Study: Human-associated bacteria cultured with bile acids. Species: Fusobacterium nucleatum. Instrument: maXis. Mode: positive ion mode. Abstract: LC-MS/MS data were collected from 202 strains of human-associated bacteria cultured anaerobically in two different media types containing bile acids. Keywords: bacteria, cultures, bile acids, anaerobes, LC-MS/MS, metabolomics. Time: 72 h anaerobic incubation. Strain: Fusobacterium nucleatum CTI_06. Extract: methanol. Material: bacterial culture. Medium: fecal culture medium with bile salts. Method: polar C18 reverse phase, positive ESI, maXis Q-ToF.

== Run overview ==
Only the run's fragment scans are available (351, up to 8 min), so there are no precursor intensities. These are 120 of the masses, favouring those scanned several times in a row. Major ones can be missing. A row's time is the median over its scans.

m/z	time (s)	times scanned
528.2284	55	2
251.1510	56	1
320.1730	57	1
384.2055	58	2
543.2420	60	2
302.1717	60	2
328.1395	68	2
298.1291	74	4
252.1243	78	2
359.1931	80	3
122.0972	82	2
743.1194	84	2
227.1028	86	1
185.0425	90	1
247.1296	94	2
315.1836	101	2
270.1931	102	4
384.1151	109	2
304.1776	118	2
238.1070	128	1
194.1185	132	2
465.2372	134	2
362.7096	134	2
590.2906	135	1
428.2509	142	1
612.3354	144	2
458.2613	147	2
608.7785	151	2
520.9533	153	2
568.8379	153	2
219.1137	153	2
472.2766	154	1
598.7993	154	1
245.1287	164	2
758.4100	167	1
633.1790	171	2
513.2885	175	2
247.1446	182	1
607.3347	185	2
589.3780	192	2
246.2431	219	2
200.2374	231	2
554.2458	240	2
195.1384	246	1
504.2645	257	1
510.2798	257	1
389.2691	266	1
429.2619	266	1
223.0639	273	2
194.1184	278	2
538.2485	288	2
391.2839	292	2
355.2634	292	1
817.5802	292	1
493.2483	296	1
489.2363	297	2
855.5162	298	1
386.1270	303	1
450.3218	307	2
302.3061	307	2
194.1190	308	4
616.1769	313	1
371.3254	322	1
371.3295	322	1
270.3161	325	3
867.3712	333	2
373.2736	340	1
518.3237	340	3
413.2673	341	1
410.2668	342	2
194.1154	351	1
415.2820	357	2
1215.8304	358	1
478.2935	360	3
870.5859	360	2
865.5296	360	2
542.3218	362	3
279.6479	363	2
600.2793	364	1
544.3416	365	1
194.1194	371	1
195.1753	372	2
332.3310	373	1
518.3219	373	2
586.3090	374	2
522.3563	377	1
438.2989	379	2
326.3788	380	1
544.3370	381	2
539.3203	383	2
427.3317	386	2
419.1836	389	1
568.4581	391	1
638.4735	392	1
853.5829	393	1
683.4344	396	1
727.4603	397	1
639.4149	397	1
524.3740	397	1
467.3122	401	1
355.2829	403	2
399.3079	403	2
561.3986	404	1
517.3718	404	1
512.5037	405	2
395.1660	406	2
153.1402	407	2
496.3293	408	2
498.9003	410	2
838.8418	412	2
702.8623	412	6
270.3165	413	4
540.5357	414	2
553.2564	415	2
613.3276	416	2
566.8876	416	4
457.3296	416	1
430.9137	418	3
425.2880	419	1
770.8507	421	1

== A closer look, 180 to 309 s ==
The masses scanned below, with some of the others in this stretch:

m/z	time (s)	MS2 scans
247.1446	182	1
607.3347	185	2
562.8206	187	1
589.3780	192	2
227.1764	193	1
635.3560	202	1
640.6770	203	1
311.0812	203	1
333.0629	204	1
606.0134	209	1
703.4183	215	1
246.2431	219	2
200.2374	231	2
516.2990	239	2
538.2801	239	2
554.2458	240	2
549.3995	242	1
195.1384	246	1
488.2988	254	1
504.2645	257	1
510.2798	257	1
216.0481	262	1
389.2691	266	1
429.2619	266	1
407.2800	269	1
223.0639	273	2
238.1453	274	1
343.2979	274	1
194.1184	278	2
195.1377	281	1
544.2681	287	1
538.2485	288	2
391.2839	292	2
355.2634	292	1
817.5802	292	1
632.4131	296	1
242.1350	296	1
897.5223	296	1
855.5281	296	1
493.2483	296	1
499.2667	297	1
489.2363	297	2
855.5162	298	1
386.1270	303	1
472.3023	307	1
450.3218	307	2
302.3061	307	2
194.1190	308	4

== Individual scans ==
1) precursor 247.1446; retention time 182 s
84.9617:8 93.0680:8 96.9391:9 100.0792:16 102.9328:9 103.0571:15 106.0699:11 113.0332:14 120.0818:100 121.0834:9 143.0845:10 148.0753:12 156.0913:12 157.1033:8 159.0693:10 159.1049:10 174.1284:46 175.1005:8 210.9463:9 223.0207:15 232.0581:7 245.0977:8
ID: Tentative composition C14H19N2O2+. Likely class: Carboxylic acids and derivatives.
Peaks: m/z 120.0818 C8H10N+ loss of C6H9NO2; m/z 148.0753 C9H10NO+ loss of C5H9NO; m/z 174.1284 C12H16N+ loss of C2H3NO2

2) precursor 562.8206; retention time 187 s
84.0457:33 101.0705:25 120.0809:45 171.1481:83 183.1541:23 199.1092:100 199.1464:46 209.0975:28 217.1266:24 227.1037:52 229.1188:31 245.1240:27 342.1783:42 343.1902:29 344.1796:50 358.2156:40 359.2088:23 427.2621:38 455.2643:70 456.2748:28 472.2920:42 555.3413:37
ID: Small ions: 120.0809 C8H10N+, 101.0705 C4H9N2O+.

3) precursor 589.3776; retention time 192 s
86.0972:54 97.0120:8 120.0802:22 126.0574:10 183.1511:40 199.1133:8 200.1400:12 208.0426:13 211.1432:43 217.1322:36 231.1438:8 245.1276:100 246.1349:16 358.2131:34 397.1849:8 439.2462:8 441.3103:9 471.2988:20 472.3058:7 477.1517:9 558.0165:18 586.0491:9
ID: Tentative composition C31H50N5O6+. The selected precursor is its M+1 isotope peak.

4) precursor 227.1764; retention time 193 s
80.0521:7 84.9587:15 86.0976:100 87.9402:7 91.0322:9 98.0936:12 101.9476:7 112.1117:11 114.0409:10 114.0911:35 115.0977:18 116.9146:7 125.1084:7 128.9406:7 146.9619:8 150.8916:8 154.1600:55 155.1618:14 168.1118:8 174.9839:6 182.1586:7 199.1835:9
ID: Tentative composition C12H23N2O2+. Likely class: Carboxylic acids and derivatives.
Peaks: m/z 86.0976 C5H12N+ loss of C7H11NO2; m/z 112.1117 C7H14N+ loss of C5H9NO2; m/z 114.0911 C6H12NO+ loss of C6H11NO; m/z 125.1084 C7H13N2+ loss of C5H10O2; m/z 154.1600 C10H20N+ loss of C2H3NO2

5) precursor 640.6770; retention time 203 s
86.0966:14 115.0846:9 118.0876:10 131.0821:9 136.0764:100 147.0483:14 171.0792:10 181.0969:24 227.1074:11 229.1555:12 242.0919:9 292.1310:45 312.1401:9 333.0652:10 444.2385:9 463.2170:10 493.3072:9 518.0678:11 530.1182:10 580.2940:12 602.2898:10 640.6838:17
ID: Small ions: 136.0764 C8H10NO+, 131.0821 C5H11N2O2+, 86.0966 C5H12N+.

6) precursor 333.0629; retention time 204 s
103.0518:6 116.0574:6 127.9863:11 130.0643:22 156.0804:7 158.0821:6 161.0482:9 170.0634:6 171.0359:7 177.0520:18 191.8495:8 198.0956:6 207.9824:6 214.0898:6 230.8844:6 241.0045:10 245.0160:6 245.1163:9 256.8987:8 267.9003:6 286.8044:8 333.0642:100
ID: Tentative composition C12H14N4NaO4S+. This ion alone may not settle the call.

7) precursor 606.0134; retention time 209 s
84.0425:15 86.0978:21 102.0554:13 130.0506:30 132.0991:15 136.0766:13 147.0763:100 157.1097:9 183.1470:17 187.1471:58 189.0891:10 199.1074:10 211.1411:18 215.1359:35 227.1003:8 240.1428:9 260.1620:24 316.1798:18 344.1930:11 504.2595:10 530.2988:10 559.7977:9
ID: Small ions: 147.0763 C5H11N2O3+, 136.0766 C8H10NO+, 130.0506 C5H8NO3+, 102.0554 C4H8NO2+.

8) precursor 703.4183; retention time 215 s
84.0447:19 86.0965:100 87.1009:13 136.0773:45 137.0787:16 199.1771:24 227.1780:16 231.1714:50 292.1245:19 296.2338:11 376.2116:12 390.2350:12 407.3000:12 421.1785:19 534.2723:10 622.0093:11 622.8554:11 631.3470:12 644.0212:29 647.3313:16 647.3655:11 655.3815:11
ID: Small ions: 86.0965 C5H12N+, 84.0447 C4H6NO+.

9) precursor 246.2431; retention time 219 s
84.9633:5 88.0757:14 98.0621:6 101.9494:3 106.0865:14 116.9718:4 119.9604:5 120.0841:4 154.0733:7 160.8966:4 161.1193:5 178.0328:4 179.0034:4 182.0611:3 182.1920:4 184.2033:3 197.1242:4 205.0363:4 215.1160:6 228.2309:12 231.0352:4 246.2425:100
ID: Ion formula C14H32NO2+; adduct and structure open.

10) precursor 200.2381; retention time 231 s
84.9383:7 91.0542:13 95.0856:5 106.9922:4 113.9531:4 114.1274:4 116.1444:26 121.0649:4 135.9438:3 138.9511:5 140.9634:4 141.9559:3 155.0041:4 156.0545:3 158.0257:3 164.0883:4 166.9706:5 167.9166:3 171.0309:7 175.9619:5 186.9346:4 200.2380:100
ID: Tentative composition C13H30N+.

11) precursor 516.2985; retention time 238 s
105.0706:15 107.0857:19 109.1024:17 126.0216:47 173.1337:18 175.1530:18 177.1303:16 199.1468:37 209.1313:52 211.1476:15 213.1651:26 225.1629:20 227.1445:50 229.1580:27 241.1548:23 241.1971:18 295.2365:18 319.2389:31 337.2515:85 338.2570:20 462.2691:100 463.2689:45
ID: Ion formula C26H46NO7S+; adduct and structure open.

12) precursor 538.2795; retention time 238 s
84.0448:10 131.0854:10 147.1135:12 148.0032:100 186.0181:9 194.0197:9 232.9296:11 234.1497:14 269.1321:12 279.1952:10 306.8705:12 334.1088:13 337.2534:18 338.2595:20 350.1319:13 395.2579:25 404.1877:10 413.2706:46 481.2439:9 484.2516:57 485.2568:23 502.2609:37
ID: Taurocholic acid, CC(CCC(=O)NCCS(=O)(=O)O)C1CCC2C3C(O)CC4CC(O)CCC4(C)C3CC(O)C12C or a close isomer (C26H45NO7S, [M+Na]+). Likely class: Steroids and steroid derivatives.
Candidates for C26H45NO7S [M+Na]+, with the chance of each: Taurocholic acid, CC(CCC(=O)NCCS(=O)(=O)O)C1CCC2C3C(O)CC4CC(O)CCC4(C)C3CC(O)C12C 20%; CC(CCC(=O)NCCS(=O)(=O)O)C1CCC2C3CC(O)C4CC(O)CCC4(C)C3CC(O)C12C 9%; CC(CCC(=O)NCCS(=O)(=O)O)C1C(O)CC2C3C(O)CC4CC(O)CCC4(C)C3CCC21C 7%; CC(CCC(=O)NCCS(=O)(=O)O)C1CCC2(O)C3C(O)CC4CC(O)CCC4(C)C3CCC12C 7%; CC(CCC(=O)NCCS(=O)(=O)O)C1CCC2C3(O)CCC4CC(O)CCC4(C)C3CC(O)C12C 6%; none of these 51%
Peaks: m/z 84.0448 C4H6NO+; m/z 131.0854 C10H11+; m/z 234.1497 C14H20NO2+; m/z 334.1088 C15H21NNaO4S+; m/z 404.1877 C20H31NNaO4S+ loss of C6H14O3; m/z 413.2706 C21H42NaO4S+ loss of C5H3NO3

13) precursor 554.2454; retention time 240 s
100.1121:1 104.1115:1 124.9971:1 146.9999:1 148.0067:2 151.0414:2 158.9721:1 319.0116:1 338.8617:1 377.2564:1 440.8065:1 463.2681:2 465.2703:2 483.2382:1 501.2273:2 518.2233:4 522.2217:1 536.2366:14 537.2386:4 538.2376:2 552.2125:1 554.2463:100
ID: Losses from the precursor: H2O to 536.2366. Small ions: 100.1121 C6H14N+.

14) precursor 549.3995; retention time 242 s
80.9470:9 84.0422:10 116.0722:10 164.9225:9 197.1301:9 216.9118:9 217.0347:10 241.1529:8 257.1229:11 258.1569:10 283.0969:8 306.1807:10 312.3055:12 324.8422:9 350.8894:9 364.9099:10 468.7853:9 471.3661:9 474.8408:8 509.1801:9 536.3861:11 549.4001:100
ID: Tentative composition C30H53N4O5+. A better scan would help confirm this.

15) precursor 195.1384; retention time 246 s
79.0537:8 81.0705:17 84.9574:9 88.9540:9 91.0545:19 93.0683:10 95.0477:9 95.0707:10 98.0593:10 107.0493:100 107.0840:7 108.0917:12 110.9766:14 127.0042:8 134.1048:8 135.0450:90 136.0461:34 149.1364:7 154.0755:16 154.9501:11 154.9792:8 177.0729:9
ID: C12H19O2+; most likely C12H18O2 as [M+H]+. No structure assigned. Much of the strong signal is not assigned to this ion.

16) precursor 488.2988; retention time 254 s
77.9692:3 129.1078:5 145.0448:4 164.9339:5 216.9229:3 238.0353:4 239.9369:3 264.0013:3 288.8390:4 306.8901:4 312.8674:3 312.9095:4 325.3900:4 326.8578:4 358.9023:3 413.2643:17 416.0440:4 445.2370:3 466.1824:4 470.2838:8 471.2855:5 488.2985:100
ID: Tentative composition C26H43NNaO6+.

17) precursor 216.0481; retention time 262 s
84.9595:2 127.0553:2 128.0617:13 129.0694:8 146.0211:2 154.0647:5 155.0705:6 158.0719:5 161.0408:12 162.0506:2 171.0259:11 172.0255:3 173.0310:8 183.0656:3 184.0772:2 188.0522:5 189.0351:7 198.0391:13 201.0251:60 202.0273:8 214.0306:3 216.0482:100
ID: C12H10NOS+; most likely C12H9NOS as [M+H]+. No structure assigned. A better scan would help confirm this.
Peaks: m/z 128.0617 C10H8+•; m/z 129.0694 C10H9+ loss of C2HNOS; m/z 154.0647 C11H8N+ loss of CH2OS; m/z 171.0259 C11H7S+ loss of CH3NO; m/z 173.0310 C10H7NS+•; m/z 201.0251 C11H7NOS+•; m/z 216.0482 precursor

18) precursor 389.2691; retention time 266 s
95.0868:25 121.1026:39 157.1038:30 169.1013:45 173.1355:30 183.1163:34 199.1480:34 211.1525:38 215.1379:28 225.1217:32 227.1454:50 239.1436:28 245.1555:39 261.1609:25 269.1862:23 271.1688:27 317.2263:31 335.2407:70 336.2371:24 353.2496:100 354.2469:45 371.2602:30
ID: Ion formula C24H37O4+; adduct and structure open. Much of the strong signal is not assigned to this ion.

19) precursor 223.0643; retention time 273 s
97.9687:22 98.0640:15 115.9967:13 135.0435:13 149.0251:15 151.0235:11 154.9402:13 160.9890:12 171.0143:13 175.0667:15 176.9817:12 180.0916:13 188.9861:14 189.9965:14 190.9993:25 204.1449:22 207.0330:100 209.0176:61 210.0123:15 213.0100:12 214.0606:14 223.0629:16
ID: Tentative composition C9H19S3+. A better scan would help confirm this. Much of the strong signal is not assigned to this ion.

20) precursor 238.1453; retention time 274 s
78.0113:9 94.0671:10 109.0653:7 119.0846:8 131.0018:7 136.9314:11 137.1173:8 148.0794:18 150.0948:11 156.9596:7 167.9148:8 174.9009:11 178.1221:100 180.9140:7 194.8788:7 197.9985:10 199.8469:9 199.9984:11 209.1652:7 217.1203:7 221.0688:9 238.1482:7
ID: Ion formula C13H20NO3+; adduct and structure open. A better scan would help confirm this.

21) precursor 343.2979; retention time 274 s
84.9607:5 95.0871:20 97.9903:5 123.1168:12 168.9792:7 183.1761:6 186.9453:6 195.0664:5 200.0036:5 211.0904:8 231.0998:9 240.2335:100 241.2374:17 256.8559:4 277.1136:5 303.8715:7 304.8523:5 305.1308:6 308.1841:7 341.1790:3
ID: Ion formula C19H39N2O3+; adduct and structure open. Likely class: Carboxylic acids and derivatives. A better scan would help confirm this.
Peaks: m/z 123.1168 C9H15+; m/z 240.2335 C15H30NO+ loss of C4H9NO2

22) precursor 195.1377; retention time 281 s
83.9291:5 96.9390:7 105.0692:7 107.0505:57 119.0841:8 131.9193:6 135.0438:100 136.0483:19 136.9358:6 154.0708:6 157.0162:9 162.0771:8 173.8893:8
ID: Tentative composition C12H19O2+. A better scan would help confirm this. Much of the strong signal is not assigned to this ion.

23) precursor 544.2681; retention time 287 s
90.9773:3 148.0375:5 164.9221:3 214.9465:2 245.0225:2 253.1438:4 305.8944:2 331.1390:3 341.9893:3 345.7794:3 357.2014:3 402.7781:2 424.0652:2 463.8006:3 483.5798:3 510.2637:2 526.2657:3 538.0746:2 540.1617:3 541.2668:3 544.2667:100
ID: Tentative composition C31H39NNaO6+. A better scan would help confirm this.

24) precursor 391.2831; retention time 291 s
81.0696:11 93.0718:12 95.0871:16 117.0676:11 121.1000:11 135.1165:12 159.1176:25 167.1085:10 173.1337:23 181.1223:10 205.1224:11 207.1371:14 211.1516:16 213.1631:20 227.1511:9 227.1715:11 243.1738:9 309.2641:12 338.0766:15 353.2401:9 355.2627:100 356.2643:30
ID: C24H39O4+; most likely C24H38O4 as [M+H]+. No structure assigned. Likely class: Steroids and steroid derivatives.
Candidates for C24H38O4 [M+H]+, with the chance of each: 3a,7k-chenodeoxy-cholic-acid, CC(CCC(=O)O)C1CCC2C3C(=O)CC4CC(O)CCC4(C)C3CCC12C 7%; 12alpha-hydroxy-3-oxo-5beta-cholan-24-oate, CC(CCC(=O)O)C1CCC2C3CCC4CC(=O)CCC4(C)C3CC(O)C12C 4%; 7alpha-hydroxy-3-oxo-5beta-cholan-24-oate, CC(CCC(=O)O)C1CCC2C3C(O)CC4CC(=O)CCC4(C)C3CCC12C 3%; none of these 86%
Peaks: m/z 81.0696 C6H9+; m/z 135.1165 C10H15+; m/z 159.1176 C12H15+; m/z 173.1337 C13H17+; m/z 181.1223 C11H17O2+; m/z 205.1224 C13H17O2+ loss of C11H22O2; m/z 243.1738 C17H23O+ loss of C7H16O3; m/z 355.2627 C24H35O2+ loss of 2 H2O

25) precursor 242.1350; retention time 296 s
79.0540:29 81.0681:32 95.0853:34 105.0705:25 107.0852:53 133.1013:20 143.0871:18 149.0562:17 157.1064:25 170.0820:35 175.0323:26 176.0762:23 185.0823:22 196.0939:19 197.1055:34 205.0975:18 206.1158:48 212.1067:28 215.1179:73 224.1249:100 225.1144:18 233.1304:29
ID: Losses from the precursor: H2O to 224.1249, C2H6O to 196.0939.

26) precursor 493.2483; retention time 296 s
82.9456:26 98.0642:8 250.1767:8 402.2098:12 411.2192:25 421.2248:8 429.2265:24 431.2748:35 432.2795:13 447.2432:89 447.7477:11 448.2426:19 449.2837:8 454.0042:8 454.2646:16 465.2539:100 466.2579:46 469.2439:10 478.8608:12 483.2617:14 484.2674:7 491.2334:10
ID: Losses from the precursor: CO to 465.2539, CH2O2 to 447.2432.

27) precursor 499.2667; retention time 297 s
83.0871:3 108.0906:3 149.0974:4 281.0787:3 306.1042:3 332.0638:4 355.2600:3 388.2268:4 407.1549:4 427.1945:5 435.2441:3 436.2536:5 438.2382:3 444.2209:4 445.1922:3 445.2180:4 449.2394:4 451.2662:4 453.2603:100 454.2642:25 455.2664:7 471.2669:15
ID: Tentative composition C27H40NaO7+. A better scan would help confirm this.
Peaks: m/z 453.2603 C26H38NaO5+ loss of CH2O2

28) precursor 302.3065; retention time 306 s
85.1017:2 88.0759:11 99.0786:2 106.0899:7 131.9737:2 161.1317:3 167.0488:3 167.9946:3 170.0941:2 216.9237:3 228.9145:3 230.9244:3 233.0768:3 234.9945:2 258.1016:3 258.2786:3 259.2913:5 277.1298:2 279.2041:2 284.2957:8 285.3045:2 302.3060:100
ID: Ion formula C18H40NO2+; adduct and structure open.

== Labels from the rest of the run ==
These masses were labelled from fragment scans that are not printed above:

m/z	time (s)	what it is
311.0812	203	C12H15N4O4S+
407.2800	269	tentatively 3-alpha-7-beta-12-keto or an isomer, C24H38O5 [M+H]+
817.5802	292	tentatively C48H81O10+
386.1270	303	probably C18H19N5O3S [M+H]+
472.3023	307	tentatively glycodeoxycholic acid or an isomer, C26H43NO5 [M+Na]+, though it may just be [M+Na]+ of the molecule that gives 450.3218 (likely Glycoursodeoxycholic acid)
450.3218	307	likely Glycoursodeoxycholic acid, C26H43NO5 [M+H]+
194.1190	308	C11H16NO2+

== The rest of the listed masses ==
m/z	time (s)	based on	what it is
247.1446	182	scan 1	tentatively C14H19N2O2+
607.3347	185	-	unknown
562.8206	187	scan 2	unknown
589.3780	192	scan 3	perhaps an isotope peak of C31H50N5O6+
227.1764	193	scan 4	tentatively C12H23N2O2+
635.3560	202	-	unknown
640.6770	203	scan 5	unknown
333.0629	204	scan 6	tentatively C12H14N4NaO4S+
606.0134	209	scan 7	unknown
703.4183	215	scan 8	unknown
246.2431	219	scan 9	probably C14H32NO2+
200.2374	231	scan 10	tentatively C13H30N+
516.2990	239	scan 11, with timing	probably [M+H]+ of the molecule that gives 538.2801 (Taurocholic acid or an isomer)
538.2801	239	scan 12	Taurocholic acid or an isomer, C26H45NO7S [M+Na]+
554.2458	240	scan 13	unknown
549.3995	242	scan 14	tentatively C30H53N4O5+
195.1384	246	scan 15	probably C12H18O2 [M+H]+ (the spectrum may be mixed)
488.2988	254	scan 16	tentatively C26H43NNaO6+
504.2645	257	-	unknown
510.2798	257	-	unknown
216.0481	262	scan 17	probably C12H9NOS [M+H]+
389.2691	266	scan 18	probably C24H37O4+ (the spectrum may be mixed)
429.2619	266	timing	probably [M+Na]+ of the molecule that gives 407.2800 (tentatively 3-alpha-7-beta-12-keto or an isomer)
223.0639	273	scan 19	tentatively C9H19S3+ (the spectrum may be mixed)
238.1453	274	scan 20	probably C13H20NO3+
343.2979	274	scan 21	probably C19H39N2O3+
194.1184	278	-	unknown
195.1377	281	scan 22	tentatively C12H19O2+ (the spectrum may be mixed)
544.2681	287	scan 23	tentatively C31H39NNaO6+
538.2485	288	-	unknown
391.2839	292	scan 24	probably C24H38O4 [M+H]+
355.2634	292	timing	probably [M+H-2H2O]+ of the molecule that gives 391.2839 (C24H38O4)
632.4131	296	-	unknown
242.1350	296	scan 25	unknown
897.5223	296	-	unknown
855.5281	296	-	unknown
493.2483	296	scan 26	unknown
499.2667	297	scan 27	tentatively C27H40NaO7+
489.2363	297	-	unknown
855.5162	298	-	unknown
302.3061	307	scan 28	probably C18H40NO2+

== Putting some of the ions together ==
- At 239 s, 2 masses probably come from one molecule, Taurocholic acid or an isomer (C26H45NO7S): 538.2801 [M+Na]+ and 516.2990 [M+H]+.
- At 269 s, 2 masses probably come from one molecule, tentatively 3-alpha-7-beta-12-keto or an isomer (C24H38O5): 407.2800 [M+H]+ and 429.2619 [M+Na]+.
- At 292 s, 2 masses probably come from one molecule, C24H38O4: 391.2839 [M+H]+ and 355.2634 [M+H-2H2O]+.